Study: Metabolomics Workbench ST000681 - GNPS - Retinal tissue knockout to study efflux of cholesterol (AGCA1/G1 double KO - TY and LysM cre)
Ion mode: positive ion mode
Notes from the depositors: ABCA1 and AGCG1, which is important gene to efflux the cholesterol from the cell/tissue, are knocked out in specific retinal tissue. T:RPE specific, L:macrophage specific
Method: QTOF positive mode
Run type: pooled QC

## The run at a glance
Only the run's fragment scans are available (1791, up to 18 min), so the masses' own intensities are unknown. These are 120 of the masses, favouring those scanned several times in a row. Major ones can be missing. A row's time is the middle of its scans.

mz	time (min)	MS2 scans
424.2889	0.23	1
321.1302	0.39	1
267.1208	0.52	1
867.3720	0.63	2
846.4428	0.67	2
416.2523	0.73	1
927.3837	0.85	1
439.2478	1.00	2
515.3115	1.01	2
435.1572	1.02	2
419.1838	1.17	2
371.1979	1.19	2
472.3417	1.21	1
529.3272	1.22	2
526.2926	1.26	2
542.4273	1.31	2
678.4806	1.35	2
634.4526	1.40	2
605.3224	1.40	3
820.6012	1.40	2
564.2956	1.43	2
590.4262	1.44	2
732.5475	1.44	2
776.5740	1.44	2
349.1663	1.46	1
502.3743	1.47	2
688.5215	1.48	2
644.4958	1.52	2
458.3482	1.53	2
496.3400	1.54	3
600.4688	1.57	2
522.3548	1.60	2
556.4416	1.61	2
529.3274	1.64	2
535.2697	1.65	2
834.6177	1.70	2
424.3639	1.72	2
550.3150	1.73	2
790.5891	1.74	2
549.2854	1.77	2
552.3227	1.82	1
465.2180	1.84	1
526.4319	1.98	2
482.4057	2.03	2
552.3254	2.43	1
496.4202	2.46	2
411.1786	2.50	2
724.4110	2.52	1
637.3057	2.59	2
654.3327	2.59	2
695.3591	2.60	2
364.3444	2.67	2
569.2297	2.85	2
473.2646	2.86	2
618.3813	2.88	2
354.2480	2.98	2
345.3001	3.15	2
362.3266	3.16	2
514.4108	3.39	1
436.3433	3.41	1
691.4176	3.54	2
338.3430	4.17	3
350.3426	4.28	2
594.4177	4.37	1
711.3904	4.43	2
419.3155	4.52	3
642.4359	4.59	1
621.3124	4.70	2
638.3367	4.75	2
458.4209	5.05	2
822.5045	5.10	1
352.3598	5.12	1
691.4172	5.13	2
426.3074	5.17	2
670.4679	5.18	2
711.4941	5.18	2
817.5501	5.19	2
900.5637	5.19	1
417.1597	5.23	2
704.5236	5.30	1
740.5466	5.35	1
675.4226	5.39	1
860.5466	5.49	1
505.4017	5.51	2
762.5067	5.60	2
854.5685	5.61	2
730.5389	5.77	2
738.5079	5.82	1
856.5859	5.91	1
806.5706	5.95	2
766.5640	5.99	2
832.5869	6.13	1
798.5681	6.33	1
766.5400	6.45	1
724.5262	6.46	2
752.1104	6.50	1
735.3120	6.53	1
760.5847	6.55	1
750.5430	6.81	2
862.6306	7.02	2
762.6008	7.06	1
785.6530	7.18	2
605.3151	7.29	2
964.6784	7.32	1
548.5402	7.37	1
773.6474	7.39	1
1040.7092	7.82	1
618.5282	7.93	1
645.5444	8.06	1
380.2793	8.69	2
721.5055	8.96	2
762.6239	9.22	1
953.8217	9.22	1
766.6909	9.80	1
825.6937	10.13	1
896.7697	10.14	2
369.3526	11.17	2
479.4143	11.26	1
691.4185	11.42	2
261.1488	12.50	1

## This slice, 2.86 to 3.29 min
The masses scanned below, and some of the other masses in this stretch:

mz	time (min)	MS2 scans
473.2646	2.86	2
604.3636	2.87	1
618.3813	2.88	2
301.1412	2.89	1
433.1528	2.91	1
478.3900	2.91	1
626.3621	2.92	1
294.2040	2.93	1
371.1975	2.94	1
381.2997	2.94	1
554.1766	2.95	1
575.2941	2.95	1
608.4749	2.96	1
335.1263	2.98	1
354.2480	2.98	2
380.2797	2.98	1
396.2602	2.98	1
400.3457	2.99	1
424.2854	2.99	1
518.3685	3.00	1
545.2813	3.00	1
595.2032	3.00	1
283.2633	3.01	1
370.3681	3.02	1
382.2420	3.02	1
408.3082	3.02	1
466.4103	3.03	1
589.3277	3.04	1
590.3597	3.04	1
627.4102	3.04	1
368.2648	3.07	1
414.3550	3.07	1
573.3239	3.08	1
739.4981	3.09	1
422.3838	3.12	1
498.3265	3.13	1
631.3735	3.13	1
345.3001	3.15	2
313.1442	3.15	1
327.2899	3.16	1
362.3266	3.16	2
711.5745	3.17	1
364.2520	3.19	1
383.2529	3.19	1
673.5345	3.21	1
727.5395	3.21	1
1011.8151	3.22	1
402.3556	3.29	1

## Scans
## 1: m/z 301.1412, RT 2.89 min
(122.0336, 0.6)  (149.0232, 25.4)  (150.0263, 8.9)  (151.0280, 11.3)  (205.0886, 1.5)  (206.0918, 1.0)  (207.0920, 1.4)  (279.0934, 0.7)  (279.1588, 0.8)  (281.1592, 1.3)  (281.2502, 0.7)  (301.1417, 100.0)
Likely formula C16H22O4 ([M+Na]+, ion C16H22NaO4+). Likely class: Benzene and substituted derivatives.

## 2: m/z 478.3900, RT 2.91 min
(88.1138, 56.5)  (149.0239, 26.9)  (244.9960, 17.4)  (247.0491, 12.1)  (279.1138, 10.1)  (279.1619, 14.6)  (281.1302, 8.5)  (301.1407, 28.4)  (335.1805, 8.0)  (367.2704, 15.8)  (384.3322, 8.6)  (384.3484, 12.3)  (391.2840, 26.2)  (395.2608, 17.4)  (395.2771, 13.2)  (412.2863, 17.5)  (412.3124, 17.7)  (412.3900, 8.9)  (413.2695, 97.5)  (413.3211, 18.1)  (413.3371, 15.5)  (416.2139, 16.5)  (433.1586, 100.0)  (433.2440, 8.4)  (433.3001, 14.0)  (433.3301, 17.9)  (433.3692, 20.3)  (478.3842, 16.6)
Losses from the precursor: CH3NO to 433.3692, C2H7N to 433.3301. Tentative composition C29H52NO4+. Some main peaks are unassigned, so the spectrum may be mixed.

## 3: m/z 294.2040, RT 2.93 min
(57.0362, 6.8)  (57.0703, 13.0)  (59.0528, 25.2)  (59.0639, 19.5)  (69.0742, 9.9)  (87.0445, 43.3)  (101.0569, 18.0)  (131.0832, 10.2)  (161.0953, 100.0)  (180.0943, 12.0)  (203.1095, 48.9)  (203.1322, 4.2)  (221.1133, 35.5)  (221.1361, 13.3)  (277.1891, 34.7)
Fragments with one fitting formula: 87.0445 C4H7O2+, 57.0703 C4H9+.

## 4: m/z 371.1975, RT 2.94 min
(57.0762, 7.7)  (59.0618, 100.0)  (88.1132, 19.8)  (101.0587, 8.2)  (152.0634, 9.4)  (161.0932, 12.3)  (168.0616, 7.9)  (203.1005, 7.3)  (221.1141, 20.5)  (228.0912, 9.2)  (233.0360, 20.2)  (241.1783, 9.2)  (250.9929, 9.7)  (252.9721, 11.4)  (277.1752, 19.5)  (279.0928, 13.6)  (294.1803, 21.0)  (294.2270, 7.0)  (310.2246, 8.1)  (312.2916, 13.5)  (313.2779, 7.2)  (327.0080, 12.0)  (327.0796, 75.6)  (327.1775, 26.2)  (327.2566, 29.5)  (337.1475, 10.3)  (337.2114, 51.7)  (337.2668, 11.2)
Losses from the precursor: H2S to 337.2114. Fragments with one fitting formula: 88.1132 C5H14N+.

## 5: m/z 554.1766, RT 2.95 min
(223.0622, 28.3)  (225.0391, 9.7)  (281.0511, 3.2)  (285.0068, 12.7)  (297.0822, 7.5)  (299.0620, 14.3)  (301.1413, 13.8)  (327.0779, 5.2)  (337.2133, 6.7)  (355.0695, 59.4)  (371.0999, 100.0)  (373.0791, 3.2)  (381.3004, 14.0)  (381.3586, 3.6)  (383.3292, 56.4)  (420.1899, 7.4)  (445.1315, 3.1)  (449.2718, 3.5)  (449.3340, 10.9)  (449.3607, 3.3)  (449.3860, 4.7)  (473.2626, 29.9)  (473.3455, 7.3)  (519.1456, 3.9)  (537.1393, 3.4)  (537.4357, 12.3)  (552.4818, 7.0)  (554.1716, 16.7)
Reads as siloxane background ion.

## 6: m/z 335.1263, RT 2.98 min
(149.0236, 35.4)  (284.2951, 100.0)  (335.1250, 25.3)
Ion formula C19H20NaO4+; adduct and structure open. Another ion of the same compound would help confirm this. Some main peaks are unassigned, so the spectrum may be mixed.

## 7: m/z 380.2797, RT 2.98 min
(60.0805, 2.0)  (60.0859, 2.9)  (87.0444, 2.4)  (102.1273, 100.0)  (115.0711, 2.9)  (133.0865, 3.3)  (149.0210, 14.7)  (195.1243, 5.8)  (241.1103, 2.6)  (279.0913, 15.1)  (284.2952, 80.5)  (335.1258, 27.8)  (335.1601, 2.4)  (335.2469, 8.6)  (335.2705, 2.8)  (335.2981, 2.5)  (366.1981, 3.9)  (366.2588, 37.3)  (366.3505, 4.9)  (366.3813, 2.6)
Tentative composition C22H38NO4+.

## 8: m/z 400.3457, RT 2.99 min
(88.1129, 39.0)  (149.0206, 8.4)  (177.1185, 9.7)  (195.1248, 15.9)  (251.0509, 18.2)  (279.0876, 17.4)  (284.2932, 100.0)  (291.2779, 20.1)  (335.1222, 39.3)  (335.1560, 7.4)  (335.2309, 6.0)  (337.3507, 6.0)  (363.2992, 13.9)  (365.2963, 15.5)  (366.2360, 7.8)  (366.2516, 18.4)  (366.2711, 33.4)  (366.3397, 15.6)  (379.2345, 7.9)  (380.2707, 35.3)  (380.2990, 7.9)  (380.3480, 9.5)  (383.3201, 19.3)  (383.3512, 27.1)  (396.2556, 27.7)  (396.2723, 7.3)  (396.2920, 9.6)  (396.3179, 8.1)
Losses from the precursor: NH3 to 383.3201. Fragments with one fitting formula: 88.1129 C5H14N+.

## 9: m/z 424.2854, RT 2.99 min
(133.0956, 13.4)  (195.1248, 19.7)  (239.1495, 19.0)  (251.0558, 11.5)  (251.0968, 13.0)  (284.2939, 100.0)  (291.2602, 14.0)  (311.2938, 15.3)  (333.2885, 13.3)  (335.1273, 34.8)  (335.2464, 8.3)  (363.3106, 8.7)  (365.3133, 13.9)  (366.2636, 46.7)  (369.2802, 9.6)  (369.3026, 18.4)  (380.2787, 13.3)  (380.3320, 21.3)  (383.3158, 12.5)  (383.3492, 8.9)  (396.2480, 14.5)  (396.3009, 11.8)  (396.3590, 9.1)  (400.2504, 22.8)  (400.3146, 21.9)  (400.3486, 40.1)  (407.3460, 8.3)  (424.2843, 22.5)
Tentative composition C27H38NO3+. This scan alone may not settle the call. Some main peaks are unassigned, so the spectrum may be mixed.

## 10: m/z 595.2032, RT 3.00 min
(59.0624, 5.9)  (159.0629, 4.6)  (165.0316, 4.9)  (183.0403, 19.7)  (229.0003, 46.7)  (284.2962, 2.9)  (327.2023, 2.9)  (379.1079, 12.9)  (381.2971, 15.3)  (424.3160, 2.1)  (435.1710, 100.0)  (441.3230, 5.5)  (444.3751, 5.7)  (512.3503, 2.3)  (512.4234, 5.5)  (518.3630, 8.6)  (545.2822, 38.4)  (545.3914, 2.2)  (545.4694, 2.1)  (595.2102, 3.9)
Reads as siloxane background ion. This scan alone may not settle the call.

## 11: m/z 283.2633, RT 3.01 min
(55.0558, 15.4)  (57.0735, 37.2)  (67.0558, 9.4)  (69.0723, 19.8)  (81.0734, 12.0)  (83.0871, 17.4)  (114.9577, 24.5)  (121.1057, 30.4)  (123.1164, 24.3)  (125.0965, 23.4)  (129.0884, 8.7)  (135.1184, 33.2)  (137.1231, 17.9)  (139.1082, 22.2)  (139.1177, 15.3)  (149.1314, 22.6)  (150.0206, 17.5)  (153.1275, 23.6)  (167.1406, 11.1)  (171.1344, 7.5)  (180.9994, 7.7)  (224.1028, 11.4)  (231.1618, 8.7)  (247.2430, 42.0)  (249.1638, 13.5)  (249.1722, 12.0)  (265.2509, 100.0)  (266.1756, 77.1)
Losses from the precursor: H2O to 265.2509, 2 H2O to 247.2430. Ion formula C18H35O2+; adduct and structure open. Some main peaks are unassigned, so the spectrum may be mixed.

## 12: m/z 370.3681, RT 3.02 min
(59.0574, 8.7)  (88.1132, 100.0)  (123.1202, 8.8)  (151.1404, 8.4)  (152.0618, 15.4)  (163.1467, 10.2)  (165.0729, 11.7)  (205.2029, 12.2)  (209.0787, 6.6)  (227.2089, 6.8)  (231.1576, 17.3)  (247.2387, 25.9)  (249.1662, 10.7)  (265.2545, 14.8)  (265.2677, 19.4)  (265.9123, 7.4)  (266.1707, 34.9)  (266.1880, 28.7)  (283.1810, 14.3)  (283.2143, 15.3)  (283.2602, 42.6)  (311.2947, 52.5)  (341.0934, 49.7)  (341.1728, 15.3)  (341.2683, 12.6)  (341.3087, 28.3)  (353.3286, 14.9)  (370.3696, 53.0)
Losses from the precursor: C3H9N to 311.2947. Tentative composition C23H48NO2+. Some main peaks are unassigned, so the spectrum may be mixed.

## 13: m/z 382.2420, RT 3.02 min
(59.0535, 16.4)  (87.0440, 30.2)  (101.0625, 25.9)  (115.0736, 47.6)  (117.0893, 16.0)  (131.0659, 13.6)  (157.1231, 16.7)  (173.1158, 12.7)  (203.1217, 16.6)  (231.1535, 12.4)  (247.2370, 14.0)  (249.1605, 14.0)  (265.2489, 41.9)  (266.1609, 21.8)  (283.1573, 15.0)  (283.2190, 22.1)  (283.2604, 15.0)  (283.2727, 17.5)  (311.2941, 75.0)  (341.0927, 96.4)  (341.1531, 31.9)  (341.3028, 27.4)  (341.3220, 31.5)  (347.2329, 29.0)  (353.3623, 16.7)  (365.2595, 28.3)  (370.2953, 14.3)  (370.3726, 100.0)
Fragments with one fitting formula: 157.1231 C9H17O2+, 87.0440 C4H7O2+.

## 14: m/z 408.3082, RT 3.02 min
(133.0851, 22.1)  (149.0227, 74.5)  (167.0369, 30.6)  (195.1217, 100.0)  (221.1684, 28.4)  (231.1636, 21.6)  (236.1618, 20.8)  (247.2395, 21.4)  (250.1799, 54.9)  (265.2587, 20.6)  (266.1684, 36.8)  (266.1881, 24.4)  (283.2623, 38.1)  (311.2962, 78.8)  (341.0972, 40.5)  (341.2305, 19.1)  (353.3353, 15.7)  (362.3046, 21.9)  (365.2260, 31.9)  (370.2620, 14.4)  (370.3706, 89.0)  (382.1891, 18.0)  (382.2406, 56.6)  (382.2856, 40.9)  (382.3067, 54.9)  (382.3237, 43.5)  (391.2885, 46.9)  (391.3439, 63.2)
Losses from the precursor: CH2O2 to 362.3046. Tentative composition C24H42NO4+. This scan alone may not settle the call. Some main peaks are unassigned, so the spectrum may be mixed.

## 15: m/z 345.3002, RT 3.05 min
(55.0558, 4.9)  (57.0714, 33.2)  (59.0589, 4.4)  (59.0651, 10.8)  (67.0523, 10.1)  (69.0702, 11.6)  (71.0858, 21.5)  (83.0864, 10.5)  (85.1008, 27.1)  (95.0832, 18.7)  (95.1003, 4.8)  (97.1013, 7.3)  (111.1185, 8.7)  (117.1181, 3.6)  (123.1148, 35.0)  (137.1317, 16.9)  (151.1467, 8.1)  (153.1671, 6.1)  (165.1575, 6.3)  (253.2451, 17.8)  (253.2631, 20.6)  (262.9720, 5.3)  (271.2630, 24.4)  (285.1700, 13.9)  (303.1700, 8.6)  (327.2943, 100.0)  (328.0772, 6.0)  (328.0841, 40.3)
Ion formula C20H41O4+; adduct and structure open.

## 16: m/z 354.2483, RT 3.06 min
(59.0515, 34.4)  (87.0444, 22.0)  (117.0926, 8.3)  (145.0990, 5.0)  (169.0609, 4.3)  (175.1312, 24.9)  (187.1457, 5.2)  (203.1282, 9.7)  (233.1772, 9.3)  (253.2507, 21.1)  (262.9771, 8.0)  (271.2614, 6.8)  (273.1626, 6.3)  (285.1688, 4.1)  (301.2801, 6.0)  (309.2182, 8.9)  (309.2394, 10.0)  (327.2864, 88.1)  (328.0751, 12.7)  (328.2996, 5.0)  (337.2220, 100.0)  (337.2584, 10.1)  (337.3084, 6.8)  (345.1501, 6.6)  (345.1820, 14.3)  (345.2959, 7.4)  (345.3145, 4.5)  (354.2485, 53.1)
Losses from the precursor: NH3 to 337.2220. Tentative composition C16H36NO7+. The call may need more than this one scan.

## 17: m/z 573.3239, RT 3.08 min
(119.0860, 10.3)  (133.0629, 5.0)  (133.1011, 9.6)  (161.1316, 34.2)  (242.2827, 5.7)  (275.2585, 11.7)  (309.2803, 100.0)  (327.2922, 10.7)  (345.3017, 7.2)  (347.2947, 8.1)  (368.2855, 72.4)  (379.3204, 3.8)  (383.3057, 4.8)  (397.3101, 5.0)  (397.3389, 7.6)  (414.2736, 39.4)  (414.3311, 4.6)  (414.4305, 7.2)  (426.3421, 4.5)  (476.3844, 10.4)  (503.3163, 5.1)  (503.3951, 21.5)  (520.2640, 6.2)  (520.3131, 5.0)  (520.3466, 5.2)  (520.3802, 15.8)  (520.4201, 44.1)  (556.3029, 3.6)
Fragments with one fitting formula: 133.1011 C10H13+, 119.0860 C9H11+.

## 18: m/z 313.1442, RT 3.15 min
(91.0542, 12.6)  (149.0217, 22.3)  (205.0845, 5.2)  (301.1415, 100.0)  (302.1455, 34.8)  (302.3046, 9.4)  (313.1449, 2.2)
[M+H]+ of C19H20O4; probably Benzyl butyl phthalate, CCCCOC(=O)c1ccccc1C(=O)OCc1ccccc1 or a near isomer. This scan alone may not settle the call.

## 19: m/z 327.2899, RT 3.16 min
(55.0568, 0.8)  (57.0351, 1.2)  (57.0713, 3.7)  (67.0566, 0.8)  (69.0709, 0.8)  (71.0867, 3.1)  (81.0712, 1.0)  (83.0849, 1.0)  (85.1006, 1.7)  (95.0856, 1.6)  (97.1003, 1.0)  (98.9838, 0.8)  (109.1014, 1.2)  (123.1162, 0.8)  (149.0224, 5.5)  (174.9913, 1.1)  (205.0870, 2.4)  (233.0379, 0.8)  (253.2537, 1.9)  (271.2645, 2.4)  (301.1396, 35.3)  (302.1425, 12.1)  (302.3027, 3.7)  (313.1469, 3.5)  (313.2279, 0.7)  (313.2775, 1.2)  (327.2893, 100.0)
Ion formula C20H39O3+; adduct and structure open. This scan alone may not settle the call.

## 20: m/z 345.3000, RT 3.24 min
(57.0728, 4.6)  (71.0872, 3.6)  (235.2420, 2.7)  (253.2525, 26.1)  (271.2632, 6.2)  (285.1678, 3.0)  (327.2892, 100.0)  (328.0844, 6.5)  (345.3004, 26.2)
Ion formula C20H41O4+; adduct and structure open. Likely class: Glycerolipids.

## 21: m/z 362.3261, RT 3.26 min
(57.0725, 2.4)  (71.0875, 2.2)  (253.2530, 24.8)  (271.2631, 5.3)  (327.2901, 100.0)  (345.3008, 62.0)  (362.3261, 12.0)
Losses from the precursor: NH3 to 345.3008, H2O + NH3 to 327.2901. Likely the lipid MG 17:0 (C20H40O4, [M+NH4]+).

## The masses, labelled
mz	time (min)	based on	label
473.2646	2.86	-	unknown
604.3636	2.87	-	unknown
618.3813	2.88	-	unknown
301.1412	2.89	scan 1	probably C16H22O4 [M+Na]+
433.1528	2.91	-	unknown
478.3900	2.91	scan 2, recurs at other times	tentatively C29H52NO4+ (the spectrum may be mixed) (perhaps background, or a peak's tail)
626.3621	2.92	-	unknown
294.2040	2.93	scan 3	unknown
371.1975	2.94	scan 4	unknown
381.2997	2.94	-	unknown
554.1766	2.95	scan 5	probably a siloxane background ion
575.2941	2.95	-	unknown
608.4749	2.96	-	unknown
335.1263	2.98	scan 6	probably C19H20NaO4+ (the spectrum may be mixed)
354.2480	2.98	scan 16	tentatively C16H36NO7+
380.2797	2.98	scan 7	tentatively C22H38NO4+
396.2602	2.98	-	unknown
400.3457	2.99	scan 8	unknown
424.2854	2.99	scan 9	tentatively C27H38NO3+ (the spectrum may be mixed)
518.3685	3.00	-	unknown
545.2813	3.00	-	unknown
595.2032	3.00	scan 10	probably a siloxane background ion
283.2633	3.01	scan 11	probably C18H35O2+ (the spectrum may be mixed)
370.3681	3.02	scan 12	tentatively C23H48NO2+ (the spectrum may be mixed)
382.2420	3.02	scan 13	unknown
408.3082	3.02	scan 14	tentatively C24H42NO4+ (the spectrum may be mixed)
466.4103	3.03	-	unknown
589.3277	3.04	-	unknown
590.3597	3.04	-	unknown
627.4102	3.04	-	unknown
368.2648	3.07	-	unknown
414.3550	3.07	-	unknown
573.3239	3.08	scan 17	unknown
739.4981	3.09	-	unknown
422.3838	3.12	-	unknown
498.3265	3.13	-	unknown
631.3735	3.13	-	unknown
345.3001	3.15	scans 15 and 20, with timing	probably [M+H]+ of the molecule that gives 362.3266 (likely MG 17:0)
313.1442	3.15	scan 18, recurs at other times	likely Benzyl butyl phthalate or an isomer, C19H20O4 [M+H]+, usually a lab contaminant (perhaps background, or a peak's tail)
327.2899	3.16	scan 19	probably C20H39O3+
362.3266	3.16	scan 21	likely MG 17:0, C20H40O4 [M+NH4]+
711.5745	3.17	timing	probably [2M+Na]+ of the molecule that gives 362.3266 (likely MG 17:0)
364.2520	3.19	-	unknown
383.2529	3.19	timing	probably [M+K]+ of the molecule that gives 362.3266 (likely MG 17:0)
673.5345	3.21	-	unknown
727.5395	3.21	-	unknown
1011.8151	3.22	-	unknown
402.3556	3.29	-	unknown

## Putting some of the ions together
- At 3.16 min, 4 masses probably come from one molecule, likely MG 17:0 (C20H40O4): 362.3266 [M+NH4]+, 345.3001 [M+H]+, 383.2529 [M+K]+ and 711.5745 [2M+Na]+.